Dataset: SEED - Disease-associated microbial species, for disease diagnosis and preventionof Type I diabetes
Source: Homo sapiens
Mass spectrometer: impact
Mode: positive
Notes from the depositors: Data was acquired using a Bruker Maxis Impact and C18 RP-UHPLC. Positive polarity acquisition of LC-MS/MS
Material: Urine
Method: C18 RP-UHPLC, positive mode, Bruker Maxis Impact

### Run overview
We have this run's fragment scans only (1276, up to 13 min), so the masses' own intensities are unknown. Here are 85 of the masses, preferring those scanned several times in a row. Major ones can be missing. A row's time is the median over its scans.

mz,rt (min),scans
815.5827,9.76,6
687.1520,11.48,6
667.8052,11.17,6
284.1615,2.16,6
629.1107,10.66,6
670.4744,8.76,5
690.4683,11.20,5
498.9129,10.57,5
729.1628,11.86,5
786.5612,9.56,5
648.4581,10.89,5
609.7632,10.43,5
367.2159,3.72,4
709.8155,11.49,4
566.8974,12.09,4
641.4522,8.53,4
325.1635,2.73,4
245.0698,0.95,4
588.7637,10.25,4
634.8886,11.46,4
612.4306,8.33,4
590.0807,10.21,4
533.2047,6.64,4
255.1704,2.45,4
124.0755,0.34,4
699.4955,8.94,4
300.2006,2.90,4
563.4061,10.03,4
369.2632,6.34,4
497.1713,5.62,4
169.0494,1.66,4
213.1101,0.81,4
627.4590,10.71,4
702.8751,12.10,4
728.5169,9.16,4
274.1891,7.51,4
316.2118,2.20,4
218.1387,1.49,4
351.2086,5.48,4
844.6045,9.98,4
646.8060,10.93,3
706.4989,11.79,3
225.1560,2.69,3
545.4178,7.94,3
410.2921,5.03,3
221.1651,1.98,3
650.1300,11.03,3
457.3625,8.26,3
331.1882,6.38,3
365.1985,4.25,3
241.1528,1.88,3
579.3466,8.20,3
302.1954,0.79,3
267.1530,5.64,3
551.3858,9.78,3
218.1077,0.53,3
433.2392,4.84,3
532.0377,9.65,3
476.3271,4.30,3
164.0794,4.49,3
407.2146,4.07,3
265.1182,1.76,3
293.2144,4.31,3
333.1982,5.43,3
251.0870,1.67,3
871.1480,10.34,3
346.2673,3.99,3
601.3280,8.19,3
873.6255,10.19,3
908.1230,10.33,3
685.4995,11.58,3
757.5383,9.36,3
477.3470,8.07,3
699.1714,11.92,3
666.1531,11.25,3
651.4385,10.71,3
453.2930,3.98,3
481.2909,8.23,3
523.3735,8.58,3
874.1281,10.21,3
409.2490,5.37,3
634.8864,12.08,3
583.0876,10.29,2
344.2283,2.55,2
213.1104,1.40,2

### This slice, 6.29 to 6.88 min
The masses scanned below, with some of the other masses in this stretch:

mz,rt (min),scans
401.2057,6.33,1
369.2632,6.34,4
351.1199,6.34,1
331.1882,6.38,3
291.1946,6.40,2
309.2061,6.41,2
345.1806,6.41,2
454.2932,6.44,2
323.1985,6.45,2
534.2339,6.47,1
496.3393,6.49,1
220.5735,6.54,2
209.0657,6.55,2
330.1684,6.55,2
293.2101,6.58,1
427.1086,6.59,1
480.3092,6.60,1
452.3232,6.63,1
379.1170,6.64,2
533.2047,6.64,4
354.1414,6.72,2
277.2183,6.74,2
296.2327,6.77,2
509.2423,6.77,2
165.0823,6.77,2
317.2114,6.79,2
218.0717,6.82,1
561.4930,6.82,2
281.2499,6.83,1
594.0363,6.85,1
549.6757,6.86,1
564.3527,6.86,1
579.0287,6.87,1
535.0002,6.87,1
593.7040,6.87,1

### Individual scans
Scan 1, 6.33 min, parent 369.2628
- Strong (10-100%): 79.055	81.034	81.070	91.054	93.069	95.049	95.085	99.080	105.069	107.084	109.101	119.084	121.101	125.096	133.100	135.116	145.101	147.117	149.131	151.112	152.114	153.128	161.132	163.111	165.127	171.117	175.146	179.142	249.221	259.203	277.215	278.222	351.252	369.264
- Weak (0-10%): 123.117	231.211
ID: Probably MG 18:3;O, C21H36O5, as [M+H]+. Confidence 0.72.
Peaks:
79.055 = C6H7+
81.034 = C5H5O+
81.070 = C6H9+
91.054 = C7H7+
93.069 = C7H9+
95.049 = C6H7O+
95.085 = C7H11+
99.080 = C6H11O+
105.069 = C8H9+
107.084 = C8H11+
109.101 = C8H13+
119.084 = C9H11+
121.101 = C9H13+
123.117 = C9H15+
125.096 = C8H13O+
133.100 = C10H13+
135.116 = C10H15+
145.101 = C11H13+
147.117 = C11H15+
149.131 = C11H17+
151.112 = C10H15O+
153.128 = C10H17O+
161.132 = C12H17+
163.111 = C11H15O+
165.127 = C11H17O+
171.117 = C13H15+
175.146 = C13H19+
179.142 = C12H19O+
231.211 = C17H27+
249.221 = C17H29O+
277.215 = C18H29O2+
351.252 = C21H35O4+
369.264 = precursor

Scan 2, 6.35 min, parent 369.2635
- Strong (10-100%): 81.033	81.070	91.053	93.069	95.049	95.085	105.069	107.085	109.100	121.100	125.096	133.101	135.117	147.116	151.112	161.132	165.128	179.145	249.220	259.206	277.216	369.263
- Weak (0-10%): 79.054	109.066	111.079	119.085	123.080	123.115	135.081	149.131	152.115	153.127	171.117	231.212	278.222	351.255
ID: Probably MG 18:3;O, C21H36O5, as [M+H]+. Confidence 0.73.
Peaks:
79.054 = C6H7+
81.033 = C5H5O+
81.070 = C6H9+
91.053 = C7H7+
93.069 = C7H9+
95.049 = C6H7O+
95.085 = C7H11+
105.069 = C8H9+
107.085 = C8H11+
109.066 = C7H9O+
109.100 = C8H13+
111.079 = C7H11O+
119.085 = C9H11+
121.100 = C9H13+
123.080 = C8H11O+
123.115 = C9H15+
125.096 = C8H13O+
133.101 = C10H13+
135.081 = C9H11O+
135.117 = C10H15+
147.116 = C11H15+
149.131 = C11H17+
151.112 = C10H15O+
153.127 = C10H17O+
161.132 = C12H17+
165.128 = C11H17O+
171.117 = C13H15+
179.145 = C12H19O+
231.212 = C17H27+
249.220 = C17H29O+
259.206 = C18H27O+
277.216 = C18H29O2+
351.255 = C21H35O4+
369.263 = precursor

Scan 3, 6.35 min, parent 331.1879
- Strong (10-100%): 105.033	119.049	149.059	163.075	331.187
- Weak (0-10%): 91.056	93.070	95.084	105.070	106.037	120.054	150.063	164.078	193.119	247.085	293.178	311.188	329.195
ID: [M+Na]+ of C18H28O4; best candidate, uncertain: 2-(2-heptoxyethoxy)ethyl benzoate, CCCCCCCOCCOCCOC(=O)c1ccccc1. Confidence 0.55.
Peaks:
91.056 = C7H7+
105.033 = C7H5O+
119.049 = C8H7O+
163.075 = C10H11O2+
331.187 = precursor
Candidates for C18H28O4 [M+Na]+, with the chance of each:
2-(2-heptoxyethoxy)ethyl benzoate, CCCCCCCOCCOCCOC(=O)c1ccccc1 (55%)
not listed (45%)

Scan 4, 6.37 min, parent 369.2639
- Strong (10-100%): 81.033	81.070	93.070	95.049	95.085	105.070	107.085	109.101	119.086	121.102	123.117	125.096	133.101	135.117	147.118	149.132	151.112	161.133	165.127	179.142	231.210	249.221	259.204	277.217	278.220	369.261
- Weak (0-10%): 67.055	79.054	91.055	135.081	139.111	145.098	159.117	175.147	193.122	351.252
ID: Probably MG 18:3;O, C21H36O5, as [M+H]+. Confidence 0.73.
Peaks:
67.055 = C5H7+
79.054 = C6H7+
81.033 = C5H5O+
81.070 = C6H9+
91.055 = C7H7+
93.070 = C7H9+
95.049 = C6H7O+
95.085 = C7H11+
105.070 = C8H9+
107.085 = C8H11+
109.101 = C8H13+
119.086 = C9H11+
121.102 = C9H13+
123.117 = C9H15+
125.096 = C8H13O+
133.101 = C10H13+
135.081 = C9H11O+
135.117 = C10H15+
139.111 = C9H15O+
147.118 = C11H15+
149.132 = C11H17+
151.112 = C10H15O+
159.117 = C12H15+
161.133 = C12H17+
165.127 = C11H17O+
175.147 = C13H19+
179.142 = C12H19O+
193.122 = C12H17O2+
231.210 = C17H27+
249.221 = C17H29O+
259.204 = C18H27O+
277.217 = C18H29O2+
351.252 = C21H35O4+
369.261 = precursor

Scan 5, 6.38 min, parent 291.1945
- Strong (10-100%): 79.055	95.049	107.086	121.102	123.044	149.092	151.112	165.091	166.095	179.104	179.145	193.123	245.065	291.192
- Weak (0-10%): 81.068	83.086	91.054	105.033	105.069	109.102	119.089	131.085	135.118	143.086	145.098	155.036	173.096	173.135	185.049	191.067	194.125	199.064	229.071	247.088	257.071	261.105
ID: Best ion formula, uncertain: C18H27O3+. Confidence 0.59.
Peaks:
79.055 = C6H7+
83.086 = C6H11+
91.054 = C7H7+
95.049 = C6H7O+
105.033 = C7H5O+
105.069 = C8H9+
107.086 = C8H11+
109.102 = C8H13+
121.102 = C9H13+
123.044 = C7H7O2+
131.085 = C10H11+
135.118 = C10H15+
143.086 = C11H11+
151.112 = C10H15O+
165.091 = C10H13O2+
173.096 = C12H13O+
179.145 = C12H19O+
193.123 = C12H17O2+

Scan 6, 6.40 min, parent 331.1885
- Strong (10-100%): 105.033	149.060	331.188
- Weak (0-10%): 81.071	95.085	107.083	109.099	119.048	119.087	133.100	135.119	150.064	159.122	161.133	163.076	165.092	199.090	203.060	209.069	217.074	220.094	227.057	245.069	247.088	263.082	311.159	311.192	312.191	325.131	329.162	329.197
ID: [M+Na]+ of C18H28O4; best candidate, uncertain: 2-(2-heptoxyethoxy)ethyl benzoate, CCCCCCCOCCOCCOC(=O)c1ccccc1. Confidence 0.54.
Peaks:
81.071 = C6H9+
105.033 = C7H5O+
119.087 = C9H11+
149.060 = C9H9O2+
163.076 = C10H11O2+
331.188 = precursor
Candidates for C18H28O4 [M+Na]+, with the chance of each:
2-(2-heptoxyethoxy)ethyl benzoate, CCCCCCCOCCOCCOC(=O)c1ccccc1 (54%)
not listed (46%)

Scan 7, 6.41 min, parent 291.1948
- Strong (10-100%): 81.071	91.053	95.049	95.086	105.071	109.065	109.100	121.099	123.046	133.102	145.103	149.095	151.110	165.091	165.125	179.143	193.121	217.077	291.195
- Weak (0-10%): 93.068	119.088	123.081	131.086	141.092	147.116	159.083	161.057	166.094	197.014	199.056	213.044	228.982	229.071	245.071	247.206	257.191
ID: Best ion formula, uncertain: C18H27O3+. Confidence 0.68.
Peaks:
81.071 = C6H9+
91.053 = C7H7+
93.068 = C7H9+
95.049 = C6H7O+
95.086 = C7H11+
105.071 = C8H9+
109.065 = C7H9O+
109.100 = C8H13+
123.046 = C7H7O2+
123.081 = C8H11O+
131.086 = C10H11+
133.102 = C10H13+
141.092 = C8H13O2+
145.103 = C11H13+
147.116 = C11H15+
149.095 = C10H13O+
159.083 = C11H11O+
165.091 = C10H13O2+
179.143 = C12H19O+
193.121 = C12H17O2+
247.206 = C17H27O+
291.195 = precursor
Candidates for C18H26O3 [M+H]+, with the chance of each:
oxabolone, CC12CCC3C4CCC(=O)C(O)=C4CCC3C1CCC2O (26%)
not listed (74%)

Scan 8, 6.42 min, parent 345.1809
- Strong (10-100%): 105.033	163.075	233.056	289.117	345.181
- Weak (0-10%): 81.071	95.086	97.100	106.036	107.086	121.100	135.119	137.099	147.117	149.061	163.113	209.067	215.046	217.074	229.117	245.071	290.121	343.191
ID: Ion C15H31NaO5P+, likely [M+Na]+ of C15H31O5P; structure open. Confidence 0.73. Class: Organic phosphonic acids and derivatives. A better scan would help confirm this.
Peaks:
81.071 = C6H9+
95.086 = C7H11+
107.086 = C8H11+
147.117 = C11H15+
149.061 = C9H9O2+
163.113 = C11H15O+
215.046 = C7H13NaO4P+
233.056 = C7H15NaO5P+
289.117 = C11H23NaO5P+
345.181 = precursor
Candidates for C15H31O5P [M+Na]+, with the chance of each:
butyl 3-dibutoxyphosphorylpropanoate, CCCCOC(=O)CCP(=O)(OCCCC)OCCCC (33%)
butyl 2-dibutoxyphosphorylpropanoate, CCCCOC(=O)C(C)P(=O)(OCCCC)OCCCC (5%)
not listed (62%)

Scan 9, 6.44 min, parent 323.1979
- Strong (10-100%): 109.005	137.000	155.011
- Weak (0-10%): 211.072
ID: Comes out with scan 8, and the two masses fit one molecule, C15H31O5P, as [M+Na]+ there and [M+H]+ here. Likely butyl 3-dibutoxyphosphorylpropanoate, CCCCOC(=O)CCP(=O)(OCCCC)OCCCC (C15H31O5P, [M+H]+). Confidence 0.72. Class: Organic phosphonic acids and derivatives.
Peaks:
109.005 = C2H6O3P+
137.000 = C3H6O4P+
155.011 = C3H8O5P+
Candidates for C15H31O5P [M+H]+, with the chance of each:
butyl 3-dibutoxyphosphorylpropanoate, CCCCOC(=O)CCP(=O)(OCCCC)OCCCC (72%)
not listed (28%)

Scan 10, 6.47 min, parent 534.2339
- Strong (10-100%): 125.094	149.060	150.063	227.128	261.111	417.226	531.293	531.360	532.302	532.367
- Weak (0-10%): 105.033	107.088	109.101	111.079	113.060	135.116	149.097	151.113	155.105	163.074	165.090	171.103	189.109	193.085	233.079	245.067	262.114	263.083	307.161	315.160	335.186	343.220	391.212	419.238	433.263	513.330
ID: Best ion formula, uncertain: C27H36NO10+. A better scan would help confirm this.

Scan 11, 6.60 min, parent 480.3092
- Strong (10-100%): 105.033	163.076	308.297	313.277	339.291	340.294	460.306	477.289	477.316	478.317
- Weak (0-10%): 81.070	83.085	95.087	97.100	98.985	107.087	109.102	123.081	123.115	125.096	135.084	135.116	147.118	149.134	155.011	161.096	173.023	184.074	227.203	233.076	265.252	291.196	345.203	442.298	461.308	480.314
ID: The ion is C23H47NO7P+. A better scan would help confirm this.

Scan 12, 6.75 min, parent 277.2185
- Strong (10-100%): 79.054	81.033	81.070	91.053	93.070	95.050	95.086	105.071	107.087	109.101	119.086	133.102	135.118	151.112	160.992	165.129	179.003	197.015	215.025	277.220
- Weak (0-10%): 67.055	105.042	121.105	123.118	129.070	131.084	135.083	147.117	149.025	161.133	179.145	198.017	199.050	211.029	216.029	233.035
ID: Best ion formula, uncertain: C18H29O2+. Confidence 0.54.
Peaks:
67.055 = C5H7+
79.054 = C6H7+
81.033 = C5H5O+
81.070 = C6H9+
91.053 = C7H7+
93.070 = C7H9+
95.050 = C6H7O+
95.086 = C7H11+
105.071 = C8H9+
107.087 = C8H11+
109.101 = C8H13+
119.086 = C9H11+
123.118 = C9H15+
129.070 = C10H9+
131.084 = C10H11+
133.102 = C10H13+
135.118 = C10H15+
147.117 = C11H15+
151.112 = C10H15O+
161.133 = C12H17+
165.129 = C11H17O+
179.145 = C12H19O+
277.220 = precursor

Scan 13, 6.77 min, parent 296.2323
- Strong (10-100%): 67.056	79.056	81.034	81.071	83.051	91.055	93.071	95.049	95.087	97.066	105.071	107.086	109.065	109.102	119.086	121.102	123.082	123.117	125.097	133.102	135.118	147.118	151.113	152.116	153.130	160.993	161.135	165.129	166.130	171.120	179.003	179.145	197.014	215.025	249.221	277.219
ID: A weak lead: FA 18:3;O, C18H30O3, [M+H]+. What was isolated is the M+1 isotope of that ion. Confidence 0.63.

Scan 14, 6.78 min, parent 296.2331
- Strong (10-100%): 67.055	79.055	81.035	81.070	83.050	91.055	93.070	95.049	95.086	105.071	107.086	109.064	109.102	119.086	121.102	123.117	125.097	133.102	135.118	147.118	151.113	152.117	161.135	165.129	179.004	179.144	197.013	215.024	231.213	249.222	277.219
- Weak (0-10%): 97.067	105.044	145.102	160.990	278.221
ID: A weak lead: FA 18:3;O, C18H30O3, [M+H]+. What was isolated is the M+1 isotope of that ion. Confidence 0.56.

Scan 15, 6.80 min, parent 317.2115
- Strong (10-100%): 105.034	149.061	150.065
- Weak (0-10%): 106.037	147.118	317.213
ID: A weak lead: FA 18:3;O, C18H30O3, [M+Na]+. This ion alone may not settle the call. Confidence 0.50.
Peaks:
105.034 = C7H5O+
149.061 = C9H9O2+

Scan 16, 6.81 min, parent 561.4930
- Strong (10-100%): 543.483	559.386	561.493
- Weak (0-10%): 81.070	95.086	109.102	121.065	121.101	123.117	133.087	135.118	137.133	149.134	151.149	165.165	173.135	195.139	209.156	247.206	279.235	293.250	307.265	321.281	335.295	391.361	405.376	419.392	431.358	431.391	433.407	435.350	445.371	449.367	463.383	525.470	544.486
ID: The ion is C36H65O4+. Confidence 1.00. Class: Fatty Acyls.
Peaks:
81.070 = C6H9+
95.086 = C7H11+
109.102 = C8H13+
121.065 = C8H9O+
121.101 = C9H13+
123.117 = C9H15+
135.118 = C10H15+
137.133 = C10H17+
149.134 = C11H17+
151.149 = C11H19+
165.165 = C12H21+
173.135 = C13H17+
195.139 = C12H19O2+
209.156 = C13H21O2+
247.206 = C17H27O+
279.235 = C18H31O2+
293.250 = C19H33O2+
307.265 = C20H35O2+
321.281 = C21H37O2+
335.295 = C22H39O2+
391.361 = C26H47O2+
405.376 = C27H49O2+
419.392 = C28H51O2+
431.391 = C29H51O2+
433.407 = C29H53O2+
435.350 = C27H47O4+
445.371 = C29H49O3+
449.367 = C28H49O4+
463.383 = C29H51O4+
525.470 = C36H61O2+
543.483 = C36H63O3+
561.493 = precursor

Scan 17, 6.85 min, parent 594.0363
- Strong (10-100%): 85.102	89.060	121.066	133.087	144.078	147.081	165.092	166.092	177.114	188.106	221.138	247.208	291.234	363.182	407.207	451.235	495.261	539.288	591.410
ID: Low-mass fragments fit 89.060 C4H9O2+, 85.102 C6H13+.

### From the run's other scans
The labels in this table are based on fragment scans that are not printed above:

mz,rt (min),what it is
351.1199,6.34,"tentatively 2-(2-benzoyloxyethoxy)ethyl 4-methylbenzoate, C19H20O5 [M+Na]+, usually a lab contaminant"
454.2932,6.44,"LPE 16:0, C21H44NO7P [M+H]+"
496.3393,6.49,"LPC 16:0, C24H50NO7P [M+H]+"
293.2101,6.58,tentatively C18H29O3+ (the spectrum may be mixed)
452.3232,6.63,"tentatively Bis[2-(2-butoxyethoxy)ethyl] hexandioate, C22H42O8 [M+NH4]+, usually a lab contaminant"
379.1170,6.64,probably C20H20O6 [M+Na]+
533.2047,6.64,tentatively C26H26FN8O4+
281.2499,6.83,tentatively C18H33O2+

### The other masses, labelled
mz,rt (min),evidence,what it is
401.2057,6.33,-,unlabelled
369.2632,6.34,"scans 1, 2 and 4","likely MG 18:3;O, C21H36O5 [M+H]+"
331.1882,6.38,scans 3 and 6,"tentatively 2-(2-heptoxyethoxy)ethyl benzoate, C18H28O4 [M+Na]+, usually a lab contaminant"
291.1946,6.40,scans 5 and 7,tentatively C18H27O3+
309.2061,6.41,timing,"probably [M+H]+ of the molecule that gives 331.1882 (tentatively 2-(2-heptoxyethoxy)ethyl benzoate), usually a lab contaminant"
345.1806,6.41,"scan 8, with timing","probably [M+Na]+ of the molecule that gives 323.1985 (likely butyl 3-dibutoxyphosphorylpropanoate), usually a lab contaminant"
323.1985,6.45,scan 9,"likely butyl 3-dibutoxyphosphorylpropanoate, C15H31O5P [M+H]+, usually a lab contaminant"
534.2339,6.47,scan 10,tentatively C27H36NO10+
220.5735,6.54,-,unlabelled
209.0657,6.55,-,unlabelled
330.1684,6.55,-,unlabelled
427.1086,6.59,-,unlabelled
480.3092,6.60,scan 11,probably C23H47NO7P+
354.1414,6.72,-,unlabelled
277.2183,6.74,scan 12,tentatively C18H29O2+
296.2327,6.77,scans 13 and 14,perhaps an isotope peak of C18H31O3+
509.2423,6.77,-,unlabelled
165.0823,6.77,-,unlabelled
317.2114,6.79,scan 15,"tentatively FA 18:3;O, C18H30O3 [M+Na]+"
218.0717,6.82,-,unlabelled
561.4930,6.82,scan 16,C36H65O4+
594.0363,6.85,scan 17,unlabelled
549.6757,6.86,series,"probably an ethoxylated polymer, in a series 44.026 Da apart in neutral mass"
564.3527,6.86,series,"probably an ethoxylated polymer, in a series 44.026 Da apart in neutral mass"
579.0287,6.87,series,"probably an ethoxylated polymer, in a series 44.026 Da apart in neutral mass"
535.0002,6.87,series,"probably an ethoxylated polymer, in a series 44.026 Da apart in neutral mass"
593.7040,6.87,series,"probably an ethoxylated polymer, in a series 44.026 Da apart in neutral mass"

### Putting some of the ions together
- At 6.38 min, 2 masses probably come from one molecule, tentatively 2-(2-heptoxyethoxy)ethyl benzoate (C18H28O4), usually a lab contaminant: 331.1882 [M+Na]+ and 309.2061 [M+H]+.
- At 6.45 min, 2 masses probably come from one molecule, likely butyl 3-dibutoxyphosphorylpropanoate (C15H31O5P), usually a lab contaminant: 323.1985 [M+H]+ and 345.1806 [M+Na]+.